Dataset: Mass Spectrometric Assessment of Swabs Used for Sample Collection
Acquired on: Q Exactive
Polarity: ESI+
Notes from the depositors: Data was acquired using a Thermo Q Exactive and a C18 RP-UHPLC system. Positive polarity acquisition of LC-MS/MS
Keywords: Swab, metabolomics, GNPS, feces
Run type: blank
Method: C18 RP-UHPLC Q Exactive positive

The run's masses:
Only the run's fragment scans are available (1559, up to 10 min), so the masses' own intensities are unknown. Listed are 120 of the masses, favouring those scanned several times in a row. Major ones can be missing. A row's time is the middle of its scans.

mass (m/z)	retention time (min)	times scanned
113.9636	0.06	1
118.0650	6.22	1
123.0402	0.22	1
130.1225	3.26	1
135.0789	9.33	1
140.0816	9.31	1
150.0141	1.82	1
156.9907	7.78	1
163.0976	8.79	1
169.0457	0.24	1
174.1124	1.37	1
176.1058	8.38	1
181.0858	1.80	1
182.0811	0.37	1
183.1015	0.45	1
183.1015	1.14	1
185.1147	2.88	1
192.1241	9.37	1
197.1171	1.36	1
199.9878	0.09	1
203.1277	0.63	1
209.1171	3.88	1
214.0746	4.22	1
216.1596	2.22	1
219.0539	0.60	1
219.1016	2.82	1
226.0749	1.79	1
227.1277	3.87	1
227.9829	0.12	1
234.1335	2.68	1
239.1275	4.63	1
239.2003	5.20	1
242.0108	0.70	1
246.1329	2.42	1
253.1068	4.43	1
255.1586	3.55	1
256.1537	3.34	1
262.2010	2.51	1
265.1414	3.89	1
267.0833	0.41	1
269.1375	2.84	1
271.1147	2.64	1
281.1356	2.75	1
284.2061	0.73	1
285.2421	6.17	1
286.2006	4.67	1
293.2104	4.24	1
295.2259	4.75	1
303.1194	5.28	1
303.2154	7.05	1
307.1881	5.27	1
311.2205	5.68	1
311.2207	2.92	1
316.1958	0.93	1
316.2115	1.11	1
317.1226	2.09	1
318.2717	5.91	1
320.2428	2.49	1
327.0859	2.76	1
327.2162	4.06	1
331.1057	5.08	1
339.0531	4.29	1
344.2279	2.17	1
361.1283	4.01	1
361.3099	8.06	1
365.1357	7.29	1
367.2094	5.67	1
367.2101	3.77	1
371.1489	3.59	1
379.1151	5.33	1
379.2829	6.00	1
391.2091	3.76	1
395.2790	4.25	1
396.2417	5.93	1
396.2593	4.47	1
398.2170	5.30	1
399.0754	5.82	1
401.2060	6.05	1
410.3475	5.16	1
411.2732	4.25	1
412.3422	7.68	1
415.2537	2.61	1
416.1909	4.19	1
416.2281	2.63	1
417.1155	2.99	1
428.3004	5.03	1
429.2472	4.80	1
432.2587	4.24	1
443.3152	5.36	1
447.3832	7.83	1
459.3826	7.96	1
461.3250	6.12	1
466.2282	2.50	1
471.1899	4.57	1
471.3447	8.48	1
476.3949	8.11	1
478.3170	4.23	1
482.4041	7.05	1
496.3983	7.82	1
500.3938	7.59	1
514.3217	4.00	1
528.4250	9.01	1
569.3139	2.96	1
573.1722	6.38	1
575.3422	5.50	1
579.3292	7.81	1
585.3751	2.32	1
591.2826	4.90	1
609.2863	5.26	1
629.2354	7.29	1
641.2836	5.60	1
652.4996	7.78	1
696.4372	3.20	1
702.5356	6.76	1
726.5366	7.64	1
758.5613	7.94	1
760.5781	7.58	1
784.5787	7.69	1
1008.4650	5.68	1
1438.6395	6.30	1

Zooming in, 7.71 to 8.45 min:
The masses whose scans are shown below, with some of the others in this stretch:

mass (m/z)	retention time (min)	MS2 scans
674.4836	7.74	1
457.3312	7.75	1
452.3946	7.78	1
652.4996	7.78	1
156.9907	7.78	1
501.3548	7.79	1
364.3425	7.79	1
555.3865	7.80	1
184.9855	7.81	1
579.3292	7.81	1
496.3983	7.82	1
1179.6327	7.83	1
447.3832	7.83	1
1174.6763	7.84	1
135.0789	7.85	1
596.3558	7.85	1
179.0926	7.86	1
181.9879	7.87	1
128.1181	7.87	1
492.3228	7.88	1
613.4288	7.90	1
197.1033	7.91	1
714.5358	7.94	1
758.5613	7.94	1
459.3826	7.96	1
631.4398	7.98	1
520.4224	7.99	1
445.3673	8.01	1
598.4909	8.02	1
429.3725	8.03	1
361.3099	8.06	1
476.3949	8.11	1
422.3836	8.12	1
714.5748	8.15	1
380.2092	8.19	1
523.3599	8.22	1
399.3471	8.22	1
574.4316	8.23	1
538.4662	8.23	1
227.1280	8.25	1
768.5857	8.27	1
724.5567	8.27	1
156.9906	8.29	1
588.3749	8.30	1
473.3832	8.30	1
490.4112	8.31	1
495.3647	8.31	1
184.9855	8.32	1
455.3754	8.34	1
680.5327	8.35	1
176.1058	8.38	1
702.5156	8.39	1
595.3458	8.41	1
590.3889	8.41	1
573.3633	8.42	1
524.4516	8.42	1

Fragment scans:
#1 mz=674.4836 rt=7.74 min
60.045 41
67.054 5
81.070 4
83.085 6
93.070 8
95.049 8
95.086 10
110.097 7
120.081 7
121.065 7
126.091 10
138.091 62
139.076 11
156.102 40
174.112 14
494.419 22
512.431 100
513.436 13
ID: Neutral losses: C6H10O5 to 512.431, C6H12O6 to 494.419. Ranked ion formulas (unconfirmed): C36H68NO10+, score 0.76. Assuming C36H68NO10+: fragments: 512.431 C30H58NO5+, 494.419 C30H56NO4+, 174.112 C8H16NO3+, 156.102 C8H14NO2+, 139.076 C8H11O2+, 121.065 C8H9O+, 95.086 C7H11+, 95.049 C6H7O+, 93.070 C7H9+, 83.085 C6H11+, 67.054 C5H7+.

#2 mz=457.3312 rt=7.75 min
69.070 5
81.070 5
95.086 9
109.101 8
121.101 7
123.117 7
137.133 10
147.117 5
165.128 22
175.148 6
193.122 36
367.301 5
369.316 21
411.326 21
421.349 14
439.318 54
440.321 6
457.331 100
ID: Best ion formula, uncertain: C29H45O4+. Another ion of the same compound would help confirm this.
Annotated peaks:
m/z 69.070 C5H9+
m/z 81.070 C6H9+
m/z 95.086 C7H11+
m/z 109.101 C8H13+
m/z 121.101 C9H13+
m/z 123.117 C9H15+
m/z 137.133 C10H17+
m/z 147.117 C11H15+
m/z 165.128 C11H17O+
m/z 175.148 C13H19+
m/z 193.122 C12H17O2+
m/z 367.301 C26H39O+
m/z 369.316 C26H41O+
m/z 411.326 C28H43O2+
m/z 439.318 C29H43O3+
m/z 457.331 C29H45O4+ (precursor)

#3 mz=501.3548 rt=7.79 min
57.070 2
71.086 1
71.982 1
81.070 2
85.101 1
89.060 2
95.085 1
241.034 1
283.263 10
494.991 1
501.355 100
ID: Ion C29H50NaO5+, likely [M+Na]+ of C29H50O5; structure open. Another ion of the same compound would help confirm this.
Annotated peaks:
m/z 57.070 C4H9+
m/z 71.086 C5H11+
m/z 81.070 C6H9+
m/z 85.101 C6H13+
m/z 95.085 C7H11+
m/z 283.263 C18H35O2+
m/z 501.355 C29H50NaO5+ (precursor)

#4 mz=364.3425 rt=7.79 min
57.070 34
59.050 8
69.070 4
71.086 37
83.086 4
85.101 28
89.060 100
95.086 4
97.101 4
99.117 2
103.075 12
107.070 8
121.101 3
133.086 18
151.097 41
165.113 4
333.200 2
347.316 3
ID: [M+NH4]+ of C20H42O4; a weak lead is 2-[2-(2-tetradecoxyethoxy)ethoxy]ethanol, CCCCCCCCCCCCCCOCCOCCOCCO or something close to it. Likely class: Organooxygen compounds.
Annotated peaks:
m/z 57.070 C4H9+
m/z 59.050 C3H7O+
m/z 71.086 C5H11+
m/z 85.101 C6H13+
m/z 103.075 C5H11O2+
m/z 107.070 C4H11O3+
m/z 151.097 C6H15O4+
m/z 165.113 C7H17O4+

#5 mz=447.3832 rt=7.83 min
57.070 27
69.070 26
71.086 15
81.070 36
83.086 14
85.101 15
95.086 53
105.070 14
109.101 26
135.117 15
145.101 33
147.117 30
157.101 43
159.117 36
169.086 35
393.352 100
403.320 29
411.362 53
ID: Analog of cholestan-6-oxo-3,5-diol (LMST01010126) (CC(C)CCCC(C)C1CCC2C3CC(=O)C4(O)CC(O)CCC4(C)C3CCC12C); mass difference +28.0313, +C2H4. So [M+H]+ of C29H50O3. The formula is firmer than the structure.
Annotated peaks:
m/z 57.070 C4H9+
m/z 69.070 C5H9+
m/z 71.086 C5H11+
m/z 81.070 C6H9+
m/z 83.086 C6H11+
m/z 85.101 C6H13+
m/z 95.086 C7H11+
m/z 105.070 C8H9+
m/z 109.101 C8H13+
m/z 135.117 C10H15+
m/z 145.101 C11H13+
m/z 147.117 C11H15+
m/z 157.101 C12H13+
m/z 159.117 C12H15+
m/z 393.352 C29H45+
m/z 411.362 C29H47O+

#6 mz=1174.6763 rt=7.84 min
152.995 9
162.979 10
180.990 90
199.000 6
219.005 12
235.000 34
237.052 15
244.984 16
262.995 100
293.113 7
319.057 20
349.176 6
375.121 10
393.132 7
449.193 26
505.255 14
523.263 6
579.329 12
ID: Ion C56H106NO20P2+, likely [2M+NH4]+ of C28H51O10P; structure open. Another ion of the same compound would help confirm this.
Annotated peaks:
m/z 152.995 C3H6O5P+
m/z 162.979 C4H4O5P+
m/z 180.990 C4H6O6P+
m/z 199.000 C4H8O7P+
m/z 219.005 C7H8O6P+
m/z 235.000 C7H8O7P+
m/z 237.052 C8H14O6P+
m/z 244.984 C8H6O7P+
m/z 262.995 C8H8O8P+
m/z 319.057 C12H16O8P+
m/z 349.176 C16H30O6P+
m/z 449.193 C20H34O9P+
m/z 505.255 C24H42O9P+

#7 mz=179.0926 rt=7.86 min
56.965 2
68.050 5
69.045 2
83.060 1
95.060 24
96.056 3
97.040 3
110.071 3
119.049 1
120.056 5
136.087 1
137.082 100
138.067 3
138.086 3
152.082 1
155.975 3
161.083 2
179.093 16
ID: Composition C8H11N4O+; not identified further.
Annotated peaks:
m/z 68.050 C4H6N+
m/z 95.060 C5H7N2+
m/z 120.056 C6H6N3+
m/z 137.082 C6H9N4+
m/z 179.093 C8H11N4O+ (precursor)

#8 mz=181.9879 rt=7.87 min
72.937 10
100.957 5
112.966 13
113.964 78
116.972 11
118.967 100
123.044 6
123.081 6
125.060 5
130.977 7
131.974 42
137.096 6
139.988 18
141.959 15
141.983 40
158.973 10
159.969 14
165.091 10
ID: Likely inorganic or metal-containing ion.

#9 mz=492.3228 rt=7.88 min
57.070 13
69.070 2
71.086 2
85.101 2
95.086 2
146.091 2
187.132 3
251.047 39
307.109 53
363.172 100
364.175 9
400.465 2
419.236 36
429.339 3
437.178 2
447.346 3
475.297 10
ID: [M+NH4]+ of C28H43O4P; best candidate, uncertain: bis(2,4-ditert-butylphenyl) hydrogen phosphate, CC(C)(C)c1ccc(OP(=O)(O)Oc2ccc(C(C)(C)C)cc2C(C)(C)C)c(C(C)(C)C)c1. Likely class: Organic phosphoric acids and derivatives.
Annotated peaks:
m/z 57.070 C4H9+
m/z 251.047 C12H12O4P+
m/z 307.109 C16H20O4P+
m/z 363.172 C20H28O4P+
m/z 419.236 C24H36O4P+
m/z 475.297 C28H44O4P+
Possible structures for C28H43O4P [M+NH4]+ (probability):
bis(2,4-ditert-butylphenyl) hydrogen phosphate, CC(C)(C)c1ccc(OP(=O)(O)Oc2ccc(C(C)(C)C)cc2C(C)(C)C)c(C(C)(C)C)c1 0.64
bis(2,6-ditert-butylphenyl) hydrogen phosphate, CC(C)(C)c1cccc(C(C)(C)C)c1OP(=O)(O)Oc1c(C(C)(C)C)cccc1C(C)(C)C 0.04
bis(3,5-ditert-butylphenyl) hydrogen phosphate, CC(C)(C)c1cc(OP(=O)(O)Oc2cc(C(C)(C)C)cc(C(C)(C)C)c2)cc(C(C)(C)C)c1 0.03
not listed 0.29

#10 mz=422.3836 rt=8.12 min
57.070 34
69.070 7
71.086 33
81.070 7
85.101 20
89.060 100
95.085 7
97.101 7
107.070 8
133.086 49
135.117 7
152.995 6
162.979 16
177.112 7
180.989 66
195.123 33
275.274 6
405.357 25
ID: Ion C23H52NO5+, likely [M+NH4]+ of C23H48O5; structure open.
Annotated peaks:
m/z 57.070 C4H9+
m/z 69.070 C5H9+
m/z 71.086 C5H11+
m/z 81.070 C6H9+
m/z 85.101 C6H13+
m/z 95.085 C7H11+
m/z 97.101 C7H13+
m/z 107.070 C4H11O3+
m/z 135.117 C10H15+
m/z 195.123 C8H19O5+
m/z 275.274 C20H35+
m/z 405.357 C23H49O5+
Possible structures for C23H48O5 [M+NH4]+ (probability):
2-[2-[2-(2-pentadecoxyethoxy)ethoxy]ethoxy]ethanol, CCCCCCCCCCCCCCCOCCOCCOCCOCCO 0.42
not listed 0.58

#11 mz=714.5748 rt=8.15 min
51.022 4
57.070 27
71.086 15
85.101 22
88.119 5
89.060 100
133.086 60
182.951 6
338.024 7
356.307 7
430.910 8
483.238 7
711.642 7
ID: Fragments with one fitting formula: 133.086 C6H13O3+, 89.060 C4H9O2+, 85.101 C6H13+, 71.086 C5H11+, 57.070 C4H9+.

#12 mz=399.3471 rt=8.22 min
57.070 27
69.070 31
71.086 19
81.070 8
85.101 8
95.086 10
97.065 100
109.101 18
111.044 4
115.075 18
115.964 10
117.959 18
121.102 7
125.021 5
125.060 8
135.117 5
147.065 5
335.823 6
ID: Ion C24H47O4+, likely [M+H]+ of C24H46O4; structure open.
Annotated peaks:
m/z 57.070 C4H9+
m/z 69.070 C5H9+
m/z 71.086 C5H11+
m/z 81.070 C6H9+
m/z 85.101 C6H13+
m/z 95.086 C7H11+
m/z 97.065 C6H9O+
m/z 109.101 C8H13+
m/z 111.044 C6H7O2+
m/z 115.075 C6H11O2+
m/z 121.102 C9H13+
m/z 125.060 C7H9O2+
m/z 135.117 C10H15+
m/z 147.065 C6H11O4+

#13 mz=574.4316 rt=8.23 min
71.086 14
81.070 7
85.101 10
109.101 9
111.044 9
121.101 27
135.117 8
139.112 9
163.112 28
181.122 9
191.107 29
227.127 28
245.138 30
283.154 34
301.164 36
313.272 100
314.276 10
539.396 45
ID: Best ion formula, uncertain: C31H60NO8+.
Annotated peaks:
m/z 71.086 C5H11+
m/z 81.070 C6H9+
m/z 85.101 C6H13+
m/z 109.101 C8H13+
m/z 111.044 C6H7O2+
m/z 121.101 C9H13+
m/z 135.117 C10H15+
m/z 139.112 C9H15O+
m/z 163.112 C11H15O+
m/z 181.122 C11H17O2+
m/z 191.107 C12H15O2+
m/z 227.127 C12H19O4+
m/z 245.138 C12H21O5+
m/z 283.154 C15H23O5+
m/z 301.164 C15H25O6+
m/z 313.272 C19H37O3+
m/z 539.396 C31H55O7+

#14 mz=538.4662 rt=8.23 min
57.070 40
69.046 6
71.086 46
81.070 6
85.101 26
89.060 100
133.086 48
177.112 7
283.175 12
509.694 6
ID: [M+NH4]+ of C29H60O7; a weak lead is CCCCCCCCCCCCCCCCCOCCOCCOCCOCCOCCOCCO or something close to it. Likely class: Organooxygen compounds.
Annotated peaks:
m/z 57.070 C4H9+
m/z 71.086 C5H11+
m/z 81.070 C6H9+
m/z 85.101 C6H13+
m/z 283.175 C12H27O7+

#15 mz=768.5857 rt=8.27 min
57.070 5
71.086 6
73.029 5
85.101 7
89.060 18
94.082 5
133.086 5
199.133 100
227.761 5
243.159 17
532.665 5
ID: Fragments with one fitting formula: 133.086 C6H13O3+, 89.060 C4H9O2+, 85.101 C6H13+, 73.029 C3H5O2+, 71.086 C5H11+, 57.070 C4H9+.

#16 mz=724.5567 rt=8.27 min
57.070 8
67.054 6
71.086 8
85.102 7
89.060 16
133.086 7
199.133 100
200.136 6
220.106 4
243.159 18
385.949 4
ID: Fragments with one fitting formula: 133.086 C6H13O3+, 89.060 C4H9O2+, 85.102 C6H13+, 71.086 C5H11+, 67.054 C5H7+, 57.070 C4H9+.

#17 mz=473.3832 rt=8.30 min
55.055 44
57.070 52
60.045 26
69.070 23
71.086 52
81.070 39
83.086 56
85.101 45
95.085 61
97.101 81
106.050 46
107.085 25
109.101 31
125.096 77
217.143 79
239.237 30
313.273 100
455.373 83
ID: Best ion formula, uncertain: C27H53O6+.
Annotated peaks:
m/z 55.055 C4H7+
m/z 57.070 C4H9+
m/z 69.070 C5H9+
m/z 71.086 C5H11+
m/z 81.070 C6H9+
m/z 83.086 C6H11+
m/z 85.101 C6H13+
m/z 95.085 C7H11+
m/z 97.101 C7H13+
m/z 107.085 C8H11+
m/z 109.101 C8H13+
m/z 125.096 C8H13O+
m/z 217.143 C11H21O4+
m/z 239.237 C16H31O+
m/z 313.273 C19H37O3+
m/z 455.373 C27H51O5+

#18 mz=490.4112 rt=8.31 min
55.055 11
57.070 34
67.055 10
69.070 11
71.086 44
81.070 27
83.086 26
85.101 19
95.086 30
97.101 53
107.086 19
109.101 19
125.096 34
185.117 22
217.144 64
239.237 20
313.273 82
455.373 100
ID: Best ion formula, uncertain: C27H56NO6+.
Annotated peaks:
m/z 55.055 C4H7+
m/z 57.070 C4H9+
m/z 67.055 C5H7+
m/z 69.070 C5H9+
m/z 71.086 C5H11+
m/z 81.070 C6H9+
m/z 83.086 C6H11+
m/z 85.101 C6H13+
m/z 95.086 C7H11+
m/z 97.101 C7H13+
m/z 107.086 C8H11+
m/z 109.101 C8H13+
m/z 125.096 C8H13O+
m/z 185.117 C10H17O3+
m/z 217.144 C11H21O4+
m/z 239.237 C16H31O+
m/z 313.273 C19H37O3+
m/z 455.373 C27H51O5+

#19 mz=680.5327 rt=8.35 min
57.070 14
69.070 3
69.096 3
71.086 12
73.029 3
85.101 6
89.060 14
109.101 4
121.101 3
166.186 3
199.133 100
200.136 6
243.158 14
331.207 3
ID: Fragments with one fitting formula: 89.060 C4H9O2+, 85.101 C6H13+, 71.086 C5H11+, 57.070 C4H9+. Ranked ion formulas (unconfirmed): C36H74NO10+, score 0.09.

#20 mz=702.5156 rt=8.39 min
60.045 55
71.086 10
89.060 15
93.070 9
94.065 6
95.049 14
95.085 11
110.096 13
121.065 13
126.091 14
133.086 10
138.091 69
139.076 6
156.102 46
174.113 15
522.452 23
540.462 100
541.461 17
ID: Neutral losses: C6H10O5 to 540.462, C6H12O6 to 522.452. Ranked ion formulas (unconfirmed): C38H72NO10+, score 0.52. Assuming C38H72NO10+: assigned ions: 541.461 C36H61O3+, 540.462 C32H62NO5+, 522.452 C32H60NO4+, 174.113 C8H16NO3+, 156.102 C8H14NO2+, 139.076 C8H11O2+, 138.091 C8H12NO+, 126.091 C7H12NO+, 121.065 C8H9O+, 110.096 C7H12N+, 95.085 C7H11+, 95.049 C6H7O+, 94.065 C6H8N+, 93.070 C7H9+, 71.086 C5H11+, 60.045 C2H6NO+.

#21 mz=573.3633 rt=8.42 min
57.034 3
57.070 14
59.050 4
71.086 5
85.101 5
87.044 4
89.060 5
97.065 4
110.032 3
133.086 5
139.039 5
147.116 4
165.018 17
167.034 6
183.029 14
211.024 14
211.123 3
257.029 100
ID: Best ion formula, uncertain: C30H53O10+. Another ion of the same compound would help confirm this.
Annotated peaks:
m/z 57.070 C4H9+
m/z 59.050 C3H7O+
m/z 71.086 C5H11+
m/z 85.101 C6H13+
m/z 89.060 C4H9O2+
m/z 97.065 C6H9O+
m/z 133.086 C6H13O3+
m/z 139.039 C7H7O3+
m/z 165.018 C8H5O4+
m/z 167.034 C8H7O4+
m/z 183.029 C8H7O5+
m/z 211.024 C9H7O6+
m/z 257.029 C10H9O8+

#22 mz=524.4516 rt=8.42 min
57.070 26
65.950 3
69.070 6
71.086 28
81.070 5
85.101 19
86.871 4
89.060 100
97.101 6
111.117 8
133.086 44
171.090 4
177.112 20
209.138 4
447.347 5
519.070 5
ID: [M+NH4]+ of C28H58O7; a weak lead is CCCCCCCCCCCCCCCCOCCOCCOCCOCCOCCOCCO or something close to it. Likely class: Organooxygen compounds.
Annotated peaks:
m/z 57.070 C4H9+
m/z 69.070 C5H9+
m/z 71.086 C5H11+
m/z 81.070 C6H9+
m/z 85.101 C6H13+
m/z 97.101 C7H13+
m/z 111.117 C8H15+

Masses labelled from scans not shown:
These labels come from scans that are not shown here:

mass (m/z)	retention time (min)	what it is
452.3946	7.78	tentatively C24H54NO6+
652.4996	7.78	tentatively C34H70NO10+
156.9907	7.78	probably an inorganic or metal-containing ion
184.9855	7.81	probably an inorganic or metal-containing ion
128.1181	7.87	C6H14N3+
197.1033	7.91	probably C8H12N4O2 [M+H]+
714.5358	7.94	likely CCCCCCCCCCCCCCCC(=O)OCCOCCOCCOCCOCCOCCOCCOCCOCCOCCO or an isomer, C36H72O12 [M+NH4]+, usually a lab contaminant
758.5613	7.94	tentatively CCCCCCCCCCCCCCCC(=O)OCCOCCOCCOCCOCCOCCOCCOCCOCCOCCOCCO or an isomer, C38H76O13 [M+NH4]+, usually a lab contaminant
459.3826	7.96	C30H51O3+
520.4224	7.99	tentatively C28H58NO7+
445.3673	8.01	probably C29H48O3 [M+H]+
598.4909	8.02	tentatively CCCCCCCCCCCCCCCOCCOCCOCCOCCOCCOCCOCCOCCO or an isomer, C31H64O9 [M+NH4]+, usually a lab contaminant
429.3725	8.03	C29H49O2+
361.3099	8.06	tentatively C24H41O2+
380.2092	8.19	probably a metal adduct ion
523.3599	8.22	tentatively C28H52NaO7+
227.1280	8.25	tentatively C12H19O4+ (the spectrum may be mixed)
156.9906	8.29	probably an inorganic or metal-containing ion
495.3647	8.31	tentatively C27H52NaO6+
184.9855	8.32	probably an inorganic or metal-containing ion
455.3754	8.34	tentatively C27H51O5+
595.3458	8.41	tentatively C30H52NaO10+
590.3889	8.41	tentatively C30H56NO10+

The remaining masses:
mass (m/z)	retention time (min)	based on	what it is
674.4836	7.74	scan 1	unknown
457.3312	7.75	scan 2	tentatively C29H45O4+
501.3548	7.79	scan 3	probably C29H50O5 [M+Na]+
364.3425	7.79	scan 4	tentatively 2-[2-(2-tetradecoxyethoxy)ethoxy]ethanol or an isomer, C20H42O4 [M+NH4]+, usually a lab contaminant
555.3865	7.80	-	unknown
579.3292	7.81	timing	probably [M+H]+ of the molecule that gives 1174.6763 (C28H51O10P)
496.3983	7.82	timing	probably [M+NH4]+ of the molecule that gives 501.3548 (C29H50O5)
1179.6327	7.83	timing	probably [2M+Na]+ of the molecule that gives 1174.6763 (C28H51O10P)
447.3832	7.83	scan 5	probably C29H50O3 [M+H]+
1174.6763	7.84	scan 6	probably C28H51O10P [2M+NH4]+
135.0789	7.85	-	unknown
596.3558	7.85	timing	probably [M+NH4]+ of the molecule that gives 1174.6763 (C28H51O10P)
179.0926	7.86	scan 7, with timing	probably [M+H-H2O]+ of the molecule that gives 197.1033 (C8H12N4O2)
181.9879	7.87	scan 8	probably an inorganic or metal-containing ion
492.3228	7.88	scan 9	tentatively bis(2,4-ditert-butylphenyl) hydrogen phosphate, C28H43O4P [M+NH4]+, usually a lab contaminant
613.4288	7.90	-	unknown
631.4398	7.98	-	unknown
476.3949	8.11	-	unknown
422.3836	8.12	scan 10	probably C23H48O5 [M+NH4]+
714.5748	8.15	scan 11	unknown
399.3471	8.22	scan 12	probably C24H46O4 [M+H]+
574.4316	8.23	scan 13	tentatively C31H60NO8+
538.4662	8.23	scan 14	tentatively CCCCCCCCCCCCCCCCCOCCOCCOCCOCCOCCOCCO or an isomer, C29H60O7 [M+NH4]+, usually a lab contaminant
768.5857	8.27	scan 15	unknown
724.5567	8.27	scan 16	unknown
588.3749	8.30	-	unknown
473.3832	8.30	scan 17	tentatively C27H53O6+
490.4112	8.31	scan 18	tentatively C27H56NO6+
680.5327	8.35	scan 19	unknown
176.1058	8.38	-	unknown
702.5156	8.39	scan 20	unknown
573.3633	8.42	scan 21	tentatively C30H53O10+
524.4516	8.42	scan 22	tentatively CCCCCCCCCCCCCCCCOCCOCCOCCOCCOCCOCCO or an isomer, C28H58O7 [M+NH4]+, usually a lab contaminant

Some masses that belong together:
- At 7.79 min, 2 masses probably come from one molecule, C29H50O5: 501.3548 [M+Na]+ and 496.3983 [M+NH4]+.
- At 7.84 min, 4 masses probably come from one molecule, C28H51O10P: 1174.6763 [2M+NH4]+, 579.3292 [M+H]+, 596.3558 [M+NH4]+ and 1179.6327 [2M+Na]+.
- At 7.91 min, 2 masses probably come from one molecule, C8H12N4O2: 197.1033 [M+H]+ and 179.0926 [M+H-H2O]+.